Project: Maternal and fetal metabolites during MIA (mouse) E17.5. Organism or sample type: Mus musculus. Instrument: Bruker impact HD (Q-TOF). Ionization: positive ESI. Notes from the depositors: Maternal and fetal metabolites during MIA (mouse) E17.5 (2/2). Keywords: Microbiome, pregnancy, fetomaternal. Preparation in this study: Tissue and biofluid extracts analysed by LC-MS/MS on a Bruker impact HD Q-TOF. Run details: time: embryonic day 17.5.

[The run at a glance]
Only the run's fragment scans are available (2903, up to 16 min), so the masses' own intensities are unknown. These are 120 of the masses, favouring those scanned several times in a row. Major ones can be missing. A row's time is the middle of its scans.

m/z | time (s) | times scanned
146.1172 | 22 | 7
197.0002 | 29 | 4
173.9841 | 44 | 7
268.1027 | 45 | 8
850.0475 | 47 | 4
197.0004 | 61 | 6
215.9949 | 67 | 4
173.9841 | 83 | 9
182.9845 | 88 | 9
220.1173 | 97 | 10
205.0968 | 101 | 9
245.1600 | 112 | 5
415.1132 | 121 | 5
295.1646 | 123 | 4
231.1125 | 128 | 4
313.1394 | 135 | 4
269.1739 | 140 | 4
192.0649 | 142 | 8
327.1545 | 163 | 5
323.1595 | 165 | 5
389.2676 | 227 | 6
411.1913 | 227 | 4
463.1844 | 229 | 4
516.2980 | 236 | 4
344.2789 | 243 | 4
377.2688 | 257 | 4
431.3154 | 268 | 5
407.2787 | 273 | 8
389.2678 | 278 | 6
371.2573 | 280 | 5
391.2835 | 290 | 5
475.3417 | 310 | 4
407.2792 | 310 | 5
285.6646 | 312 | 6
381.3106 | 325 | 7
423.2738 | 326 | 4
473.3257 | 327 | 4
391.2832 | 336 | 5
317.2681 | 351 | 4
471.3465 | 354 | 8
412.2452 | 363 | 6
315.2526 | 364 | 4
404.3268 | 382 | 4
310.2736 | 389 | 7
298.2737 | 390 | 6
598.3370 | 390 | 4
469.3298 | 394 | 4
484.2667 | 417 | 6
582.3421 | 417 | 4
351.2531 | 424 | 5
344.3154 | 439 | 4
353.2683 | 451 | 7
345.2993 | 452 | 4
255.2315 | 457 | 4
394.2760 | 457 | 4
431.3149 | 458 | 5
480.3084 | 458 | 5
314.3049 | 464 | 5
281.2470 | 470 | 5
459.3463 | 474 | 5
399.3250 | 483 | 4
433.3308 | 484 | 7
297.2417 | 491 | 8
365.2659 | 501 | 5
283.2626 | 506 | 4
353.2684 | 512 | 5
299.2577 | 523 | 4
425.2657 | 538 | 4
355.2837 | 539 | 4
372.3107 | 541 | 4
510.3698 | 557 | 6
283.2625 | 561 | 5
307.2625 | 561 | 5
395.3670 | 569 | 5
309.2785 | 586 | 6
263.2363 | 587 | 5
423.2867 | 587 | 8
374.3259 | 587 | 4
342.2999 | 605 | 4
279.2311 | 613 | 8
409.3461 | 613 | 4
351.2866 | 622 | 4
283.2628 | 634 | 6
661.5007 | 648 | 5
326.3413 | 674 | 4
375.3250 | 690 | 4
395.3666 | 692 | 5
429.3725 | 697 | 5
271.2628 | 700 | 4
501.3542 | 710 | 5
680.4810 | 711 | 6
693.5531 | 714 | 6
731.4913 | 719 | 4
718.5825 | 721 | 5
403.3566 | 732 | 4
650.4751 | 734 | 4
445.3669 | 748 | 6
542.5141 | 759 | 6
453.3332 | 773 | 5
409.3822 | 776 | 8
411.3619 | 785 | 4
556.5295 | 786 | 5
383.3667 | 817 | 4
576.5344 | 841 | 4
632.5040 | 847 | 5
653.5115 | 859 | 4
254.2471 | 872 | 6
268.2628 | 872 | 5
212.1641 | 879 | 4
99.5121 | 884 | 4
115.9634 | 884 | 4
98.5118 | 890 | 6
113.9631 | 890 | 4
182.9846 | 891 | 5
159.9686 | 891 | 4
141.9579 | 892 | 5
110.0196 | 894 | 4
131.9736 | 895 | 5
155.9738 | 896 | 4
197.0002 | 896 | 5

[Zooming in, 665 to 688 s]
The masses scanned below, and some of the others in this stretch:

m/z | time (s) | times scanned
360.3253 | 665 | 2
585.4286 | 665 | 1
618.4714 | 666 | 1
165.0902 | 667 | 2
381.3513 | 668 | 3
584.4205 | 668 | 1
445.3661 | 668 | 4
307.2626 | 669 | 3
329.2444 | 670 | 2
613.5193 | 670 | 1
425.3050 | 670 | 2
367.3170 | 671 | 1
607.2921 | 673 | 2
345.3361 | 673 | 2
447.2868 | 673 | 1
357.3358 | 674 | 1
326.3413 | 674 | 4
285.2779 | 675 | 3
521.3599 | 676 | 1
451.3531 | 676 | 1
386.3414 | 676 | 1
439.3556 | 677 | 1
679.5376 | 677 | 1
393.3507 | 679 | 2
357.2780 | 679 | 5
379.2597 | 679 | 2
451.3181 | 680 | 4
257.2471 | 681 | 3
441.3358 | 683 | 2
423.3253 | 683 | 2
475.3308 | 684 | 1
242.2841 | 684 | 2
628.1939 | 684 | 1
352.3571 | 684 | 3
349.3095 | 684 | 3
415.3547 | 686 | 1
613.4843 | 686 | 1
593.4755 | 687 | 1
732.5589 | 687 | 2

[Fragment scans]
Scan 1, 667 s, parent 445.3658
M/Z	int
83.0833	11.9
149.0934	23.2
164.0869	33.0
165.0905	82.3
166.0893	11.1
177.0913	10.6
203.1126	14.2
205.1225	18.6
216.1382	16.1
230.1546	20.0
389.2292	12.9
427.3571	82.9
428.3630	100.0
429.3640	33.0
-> Ion formula C29H49O3+; adduct and structure open. Estimated probability 0.91.
Peaks: 165.0905 = C10H13O2+ | 177.0913 = C11H13O2+ | 205.1225 = C13H17O2+ | 427.3571 = C29H47O2+ | 428.3630 = C29H48O2+•

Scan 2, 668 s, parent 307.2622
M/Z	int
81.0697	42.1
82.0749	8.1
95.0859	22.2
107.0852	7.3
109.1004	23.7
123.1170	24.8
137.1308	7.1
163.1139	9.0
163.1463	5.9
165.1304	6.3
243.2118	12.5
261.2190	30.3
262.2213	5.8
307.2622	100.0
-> Ion formula C20H35O2+; adduct and structure open. Estimated probability 1.00.
Peaks: 81.0697 = C6H9+ | 95.0859 = C7H11+ | 107.0852 = C8H11+ | 109.1004 = C8H13+ | 123.1170 = C9H15+ | 261.2190 = C18H29O+ | 307.2622 = precursor

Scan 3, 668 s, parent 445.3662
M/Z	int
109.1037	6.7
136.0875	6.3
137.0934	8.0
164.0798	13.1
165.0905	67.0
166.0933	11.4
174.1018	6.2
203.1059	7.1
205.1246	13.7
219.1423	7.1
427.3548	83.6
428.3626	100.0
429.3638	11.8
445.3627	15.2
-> Ion C29H49O3+, likely [M+H]+ of C29H48O3; structure open. Estimated probability 0.82.
Peaks: 165.0905 = C10H13O2+ | 203.1059 = C13H15O2+ | 427.3548 = C29H47O2+ | 428.3626 = C29H48O2+• | 445.3627 = precursor
Ranked candidates for C29H48O3 [M+H]+: Cc1c(C)c2c(c(C)c1O)CC(=O)C(C)(CCCC(C)CCCC(C)CCCC(C)C)O2: 4% | Cc1c(C)c2c(c(C)c1O)CCC(C)(CCCC(C)CCCC(C)CCCC(C)C=O)O2 (in silico): 3% | Cc1c(C)c2c(c(C)c1O)CCC(C)(CCCC(C)CCCC(C)CCCC1(C)CO1)O2 (in silico): 3% | not listed: 90%

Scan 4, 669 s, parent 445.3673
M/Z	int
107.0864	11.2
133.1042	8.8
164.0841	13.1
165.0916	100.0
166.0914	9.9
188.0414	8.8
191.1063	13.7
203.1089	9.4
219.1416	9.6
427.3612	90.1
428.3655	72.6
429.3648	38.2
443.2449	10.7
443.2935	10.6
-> Ion formula C29H49O3+; adduct and structure open. This scan alone may not settle the call.

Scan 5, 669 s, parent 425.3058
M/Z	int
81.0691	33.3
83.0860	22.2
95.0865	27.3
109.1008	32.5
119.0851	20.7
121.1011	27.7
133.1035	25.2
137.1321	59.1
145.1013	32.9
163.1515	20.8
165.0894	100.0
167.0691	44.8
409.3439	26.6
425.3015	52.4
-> Ion formula probably C28H41O3+. This scan alone may not settle the call. Estimated probability 0.79.
Peaks: 81.0691 = C6H9+ | 83.0860 = C6H11+ | 109.1008 = C8H13+ | 119.0851 = C9H11+ | 121.1011 = C9H13+ | 137.1321 = C10H17+ | 145.1013 = C11H13+ | 165.0894 = C10H13O2+ | 167.0691 = C9H11O3+ | 425.3015 = precursor
Ranked candidates for C28H40O3 [M+H]+: COC1=CC(=O)C(C)=C(CC=C(C)CCC=C(C)CCC=C(C)CCC=C(C)C)C1=O: 32% | not listed: 68%

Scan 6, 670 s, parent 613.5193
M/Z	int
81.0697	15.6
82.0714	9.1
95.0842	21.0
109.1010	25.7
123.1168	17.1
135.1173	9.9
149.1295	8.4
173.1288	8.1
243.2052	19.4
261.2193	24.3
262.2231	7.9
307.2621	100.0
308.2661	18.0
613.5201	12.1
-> Ion formula C40H69O4+; adduct and structure open. Estimated probability 0.98.
Peaks: 81.0697 = C6H9+ | 95.0842 = C7H11+ | 109.1010 = C8H13+ | 123.1168 = C9H15+ | 261.2193 = C18H29O+ | 307.2621 = C20H35O2+ | 613.5201 = precursor

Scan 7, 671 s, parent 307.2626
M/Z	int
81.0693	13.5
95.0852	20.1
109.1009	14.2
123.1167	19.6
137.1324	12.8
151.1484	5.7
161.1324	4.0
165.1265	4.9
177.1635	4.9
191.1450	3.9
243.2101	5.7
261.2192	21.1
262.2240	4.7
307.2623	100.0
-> Ion C20H35O2+, likely [M+H]+ of C20H34O2; structure open. Estimated probability 0.93.
Peaks: 81.0693 = C6H9+ | 95.0852 = C7H11+ | 109.1009 = C8H13+ | 123.1167 = C9H15+ | 137.1324 = C10H17+ | 151.1484 = C11H19+ | 161.1324 = C12H17+ | 165.1265 = C11H17O+ | 177.1635 = C13H21+ | 243.2101 = C18H27+ | 261.2192 = C18H29O+ | 307.2623 = precursor

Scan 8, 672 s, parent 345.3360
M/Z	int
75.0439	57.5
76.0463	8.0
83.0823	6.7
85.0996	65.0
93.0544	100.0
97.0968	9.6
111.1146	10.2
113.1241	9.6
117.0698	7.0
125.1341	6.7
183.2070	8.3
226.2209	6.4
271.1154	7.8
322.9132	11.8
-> A weak lead: MG O-18:0, C21H44O3, [M+H]+. This scan alone may not settle the call. Estimated probability 0.60.
Peaks: 75.0439 = C3H7O2+ | 93.0544 = C3H9O3+

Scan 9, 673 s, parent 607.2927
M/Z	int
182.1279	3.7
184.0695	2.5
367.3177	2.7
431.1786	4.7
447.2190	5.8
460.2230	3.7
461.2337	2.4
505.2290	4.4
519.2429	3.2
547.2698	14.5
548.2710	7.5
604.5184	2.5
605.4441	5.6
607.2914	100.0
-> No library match. No confident formula. Mass differences fit C2H4O2 to 547.2698, C6H10O4 to 461.2337.

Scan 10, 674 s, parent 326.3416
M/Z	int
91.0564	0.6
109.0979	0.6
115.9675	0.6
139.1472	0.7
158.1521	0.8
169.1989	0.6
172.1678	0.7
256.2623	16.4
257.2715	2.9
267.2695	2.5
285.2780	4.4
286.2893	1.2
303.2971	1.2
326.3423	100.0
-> [M+H]+ of C21H43NO; probably amylamine-C16:0, CCCCCCCCCCCCCCCC(=O)NCCCCC or a near isomer. Estimated probability 0.81.
Peaks: 139.1472 = C10H19+ | 256.2623 = C16H34NO+ | 326.3423 = precursor
Ranked candidates for C21H43NO [M+H]+: amylamine-C16:0, CCCCCCCCCCCCCCCC(=O)NCCCCC: 13% | N-(3-methylbutyl)hexadecanamide, CCCCCCCCCCCCCCCC(=O)NCCC(C)C: 4% | CCCCCCCCCCCCCCCC(=O)NCC(C)CC (in silico): 3% | not listed: 80%

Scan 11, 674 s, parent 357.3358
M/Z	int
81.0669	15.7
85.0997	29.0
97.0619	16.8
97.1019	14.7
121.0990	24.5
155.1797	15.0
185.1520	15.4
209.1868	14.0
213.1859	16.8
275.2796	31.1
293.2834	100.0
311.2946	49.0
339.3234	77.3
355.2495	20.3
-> Ion formula C22H45O3+; adduct and structure open.

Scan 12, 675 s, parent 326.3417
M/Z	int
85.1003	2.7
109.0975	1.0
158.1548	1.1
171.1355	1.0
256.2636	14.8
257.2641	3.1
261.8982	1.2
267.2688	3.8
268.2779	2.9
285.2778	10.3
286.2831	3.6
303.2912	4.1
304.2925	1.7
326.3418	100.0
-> Ion formula C21H44NO+; adduct and structure open. This scan alone may not settle the call.

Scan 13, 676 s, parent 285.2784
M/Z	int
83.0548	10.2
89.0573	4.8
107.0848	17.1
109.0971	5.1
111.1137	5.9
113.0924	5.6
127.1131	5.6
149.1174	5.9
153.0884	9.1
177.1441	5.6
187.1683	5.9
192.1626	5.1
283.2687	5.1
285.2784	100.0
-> Ion formula probably C18H37O2+.

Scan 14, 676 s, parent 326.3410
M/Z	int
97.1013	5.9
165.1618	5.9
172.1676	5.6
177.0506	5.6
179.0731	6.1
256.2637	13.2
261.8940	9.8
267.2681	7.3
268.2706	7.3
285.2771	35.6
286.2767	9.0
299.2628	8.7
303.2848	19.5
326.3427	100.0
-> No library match. No confident formula. Mass differences fit C3H9N to 267.2681. By mass alone: 97.1013 C7H13+.

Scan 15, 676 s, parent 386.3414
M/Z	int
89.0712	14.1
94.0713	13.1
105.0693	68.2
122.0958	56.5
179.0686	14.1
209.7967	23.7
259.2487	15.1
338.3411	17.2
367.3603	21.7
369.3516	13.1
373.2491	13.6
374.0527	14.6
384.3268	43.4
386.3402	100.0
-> Ion C26H44NO+, likely [M+H]+ of C26H43NO; structure open.

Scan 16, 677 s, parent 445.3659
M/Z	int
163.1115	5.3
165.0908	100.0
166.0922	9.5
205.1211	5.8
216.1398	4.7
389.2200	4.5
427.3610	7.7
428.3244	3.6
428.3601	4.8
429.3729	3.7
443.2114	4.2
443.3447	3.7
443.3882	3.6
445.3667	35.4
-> Ion C29H49O3+, likely [M+H]+ of C29H48O3; structure open. This scan alone may not settle the call. Estimated probability 0.77.
Peaks: 163.1115 = C11H15O+ | 165.0908 = C10H13O2+ | 205.1211 = C13H17O2+ | 445.3667 = precursor

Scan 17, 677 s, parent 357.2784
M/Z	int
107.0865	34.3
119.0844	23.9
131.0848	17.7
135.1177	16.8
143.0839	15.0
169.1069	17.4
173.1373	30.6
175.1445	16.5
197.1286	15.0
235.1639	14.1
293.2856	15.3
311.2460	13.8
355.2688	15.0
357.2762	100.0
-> Ion formula probably C24H37O2+. Some main peaks are unassigned, so the spectrum may be mixed.

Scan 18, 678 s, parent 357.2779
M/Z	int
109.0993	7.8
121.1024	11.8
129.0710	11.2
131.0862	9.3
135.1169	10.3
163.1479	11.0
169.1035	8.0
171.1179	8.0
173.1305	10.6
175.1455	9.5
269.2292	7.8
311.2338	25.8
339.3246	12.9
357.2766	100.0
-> Ion formula C24H37O2+; adduct and structure open.

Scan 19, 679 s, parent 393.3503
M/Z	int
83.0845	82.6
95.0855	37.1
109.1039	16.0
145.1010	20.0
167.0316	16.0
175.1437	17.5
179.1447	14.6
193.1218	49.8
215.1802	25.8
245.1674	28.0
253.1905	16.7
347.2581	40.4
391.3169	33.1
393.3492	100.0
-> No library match. No confident formula. By mass alone: 145.1010 C11H13+, 95.0855 C7H11+, 83.0845 C6H11+.

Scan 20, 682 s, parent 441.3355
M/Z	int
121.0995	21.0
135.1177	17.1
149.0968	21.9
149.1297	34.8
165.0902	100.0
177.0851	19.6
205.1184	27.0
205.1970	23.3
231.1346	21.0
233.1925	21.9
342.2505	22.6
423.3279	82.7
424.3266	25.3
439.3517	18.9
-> Ion formula C29H45O3+; adduct and structure open. This scan alone may not settle the call. Some main peaks are unassigned, so the spectrum may be mixed.

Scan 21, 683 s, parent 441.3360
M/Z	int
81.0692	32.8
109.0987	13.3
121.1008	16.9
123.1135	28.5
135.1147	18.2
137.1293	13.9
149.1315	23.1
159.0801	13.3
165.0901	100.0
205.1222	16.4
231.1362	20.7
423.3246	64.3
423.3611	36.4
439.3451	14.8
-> Ion C29H45O3+, likely [M+H]+ of C29H44O3; structure open. Estimated probability 0.89.
Peaks: 81.0692 = C6H9+ | 121.1008 = C9H13+ | 149.1315 = C11H17+ | 159.0801 = C11H11O+ | 165.0901 = C10H13O2+ | 205.1222 = C13H17O2+ | 231.1362 = C15H19O2+ | 423.3246 = C29H43O2+
Ranked candidates for C29H44O3 [M+H]+: Vatiquinone, CC(C)=CCCC(C)=CCCC(C)=CCCC(C)(O)CCC1=C(C)C(=O)C(C)=C(C)C1=O: 47% | 13'-hydroxy-alpha-tocotrienol, CC(=CCCC(C)=CCCC(C)=CCCC1(C)CCc2c(C)c(O)c(C)c(C)c2O1)CO: 11% | not listed: 42%

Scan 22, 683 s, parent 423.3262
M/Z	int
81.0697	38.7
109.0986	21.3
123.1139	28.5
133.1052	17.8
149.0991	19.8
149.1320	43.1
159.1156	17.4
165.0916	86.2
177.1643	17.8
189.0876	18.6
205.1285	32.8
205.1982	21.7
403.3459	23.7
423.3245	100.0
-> Comes out with scan 21, and together they fit one molecule, C29H44O3, as [M+H]+ there and [M+H-H2O]+ here. That would make the ion C29H43O2+.

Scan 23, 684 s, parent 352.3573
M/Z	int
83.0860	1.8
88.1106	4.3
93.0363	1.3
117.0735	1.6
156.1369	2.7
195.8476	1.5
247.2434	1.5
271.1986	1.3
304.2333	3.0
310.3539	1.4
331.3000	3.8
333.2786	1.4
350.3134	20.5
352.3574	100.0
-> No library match. No confident formula.

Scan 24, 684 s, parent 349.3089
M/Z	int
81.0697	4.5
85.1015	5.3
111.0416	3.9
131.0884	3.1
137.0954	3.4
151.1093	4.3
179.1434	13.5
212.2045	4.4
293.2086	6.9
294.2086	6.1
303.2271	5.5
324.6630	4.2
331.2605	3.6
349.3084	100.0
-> Ion formula probably C23H41O2+. This scan alone may not settle the call.

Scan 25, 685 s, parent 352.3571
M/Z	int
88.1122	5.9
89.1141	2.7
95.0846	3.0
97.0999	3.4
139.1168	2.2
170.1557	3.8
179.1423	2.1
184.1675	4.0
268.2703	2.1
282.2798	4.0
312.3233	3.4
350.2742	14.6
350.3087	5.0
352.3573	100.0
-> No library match. No confident formula. By mass alone: 95.0846 C7H11+, 88.1122 C5H14N+.

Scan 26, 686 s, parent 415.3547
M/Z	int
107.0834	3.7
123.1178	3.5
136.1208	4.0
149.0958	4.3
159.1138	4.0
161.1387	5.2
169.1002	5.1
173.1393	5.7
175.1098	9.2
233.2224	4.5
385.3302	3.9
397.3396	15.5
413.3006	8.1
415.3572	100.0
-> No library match. No confident formula. By mass alone: 169.1002 C13H13+, 161.1387 C6H17N4O+, 149.0958 C10H13O+.

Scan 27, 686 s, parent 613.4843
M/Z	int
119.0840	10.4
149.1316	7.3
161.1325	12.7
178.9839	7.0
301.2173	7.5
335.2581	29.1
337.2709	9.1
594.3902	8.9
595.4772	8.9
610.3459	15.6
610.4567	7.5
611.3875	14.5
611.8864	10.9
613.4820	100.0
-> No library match. No confident formula. By mass alone: 161.1325 C12H17+, 149.1316 C11H17+.

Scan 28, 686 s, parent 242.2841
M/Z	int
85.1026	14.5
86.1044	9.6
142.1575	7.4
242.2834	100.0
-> Ion formula C16H36N+; adduct and structure open.

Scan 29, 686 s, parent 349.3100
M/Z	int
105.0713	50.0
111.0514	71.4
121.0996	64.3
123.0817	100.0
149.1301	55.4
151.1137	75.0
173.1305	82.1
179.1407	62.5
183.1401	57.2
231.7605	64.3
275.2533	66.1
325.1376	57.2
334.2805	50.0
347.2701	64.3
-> Ion formula probably C23H41O2+. This scan alone may not settle the call. Some main peaks are unassigned, so the spectrum may be mixed.

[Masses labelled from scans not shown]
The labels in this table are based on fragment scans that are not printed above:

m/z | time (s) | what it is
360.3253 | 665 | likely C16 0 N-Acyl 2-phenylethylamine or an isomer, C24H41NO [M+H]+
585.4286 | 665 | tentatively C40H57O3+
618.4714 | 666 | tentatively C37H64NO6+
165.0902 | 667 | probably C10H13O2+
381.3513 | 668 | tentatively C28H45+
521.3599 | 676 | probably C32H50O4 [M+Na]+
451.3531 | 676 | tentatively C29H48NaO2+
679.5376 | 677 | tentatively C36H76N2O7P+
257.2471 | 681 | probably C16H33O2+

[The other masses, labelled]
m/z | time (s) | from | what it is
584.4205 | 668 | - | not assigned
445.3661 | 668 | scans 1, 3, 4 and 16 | probably C29H48O3 [M+H]+
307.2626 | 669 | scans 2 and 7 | probably C20H34O2 [M+H]+
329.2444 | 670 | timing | probably [M+Na]+ of the molecule that gives 307.2626 (C20H34O2)
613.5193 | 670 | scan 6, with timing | probably [2M+H]+ of the molecule that gives 307.2626 (C20H34O2)
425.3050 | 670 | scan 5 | tentatively C28H41O3+
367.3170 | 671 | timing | probably [M+Na]+ of the molecule that gives 345.3361 (tentatively MG O-18:0)
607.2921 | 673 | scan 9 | not assigned
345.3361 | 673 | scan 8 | tentatively MG O-18:0, C21H44O3 [M+H]+
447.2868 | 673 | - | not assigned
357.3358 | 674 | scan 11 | probably C22H45O3+
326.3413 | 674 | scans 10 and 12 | likely amylamine-C16:0 or an isomer, C21H43NO [M+H]+, usually a lab contaminant
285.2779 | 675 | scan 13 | tentatively C18H37O2+
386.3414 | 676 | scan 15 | probably C26H43NO [M+H]+
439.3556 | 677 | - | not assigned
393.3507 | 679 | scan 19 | not assigned
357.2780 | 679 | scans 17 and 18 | tentatively C24H37O2+ (the spectrum may be mixed)
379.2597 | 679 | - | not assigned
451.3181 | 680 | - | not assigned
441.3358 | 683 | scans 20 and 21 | probably C29H44O3 [M+H]+
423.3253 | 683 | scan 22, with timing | probably [M+H-H2O]+ of the molecule that gives 441.3358 (C29H44O3)
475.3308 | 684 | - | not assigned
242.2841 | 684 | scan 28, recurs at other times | probably C16H36N+ (perhaps background, or a peak's tail)
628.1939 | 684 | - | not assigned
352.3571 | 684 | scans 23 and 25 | not assigned
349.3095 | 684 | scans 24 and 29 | tentatively C23H41O2+
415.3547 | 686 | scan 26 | not assigned
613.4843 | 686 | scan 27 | not assigned
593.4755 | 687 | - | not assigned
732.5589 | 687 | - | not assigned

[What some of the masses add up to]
- At 669 s, 3 masses probably come from one molecule, C20H34O2: 307.2626 [M+H]+, 329.2444 [M+Na]+ and 613.5193 [2M+H]+.
- At 673 s, 2 masses probably come from one molecule, tentatively MG O-18:0 (C21H44O3): 345.3361 [M+H]+ and 367.3170 [M+Na]+.
- At 683 s, 2 masses probably come from one molecule, C29H44O3: 441.3358 [M+H]+ and 423.3253 [M+H-H2O]+.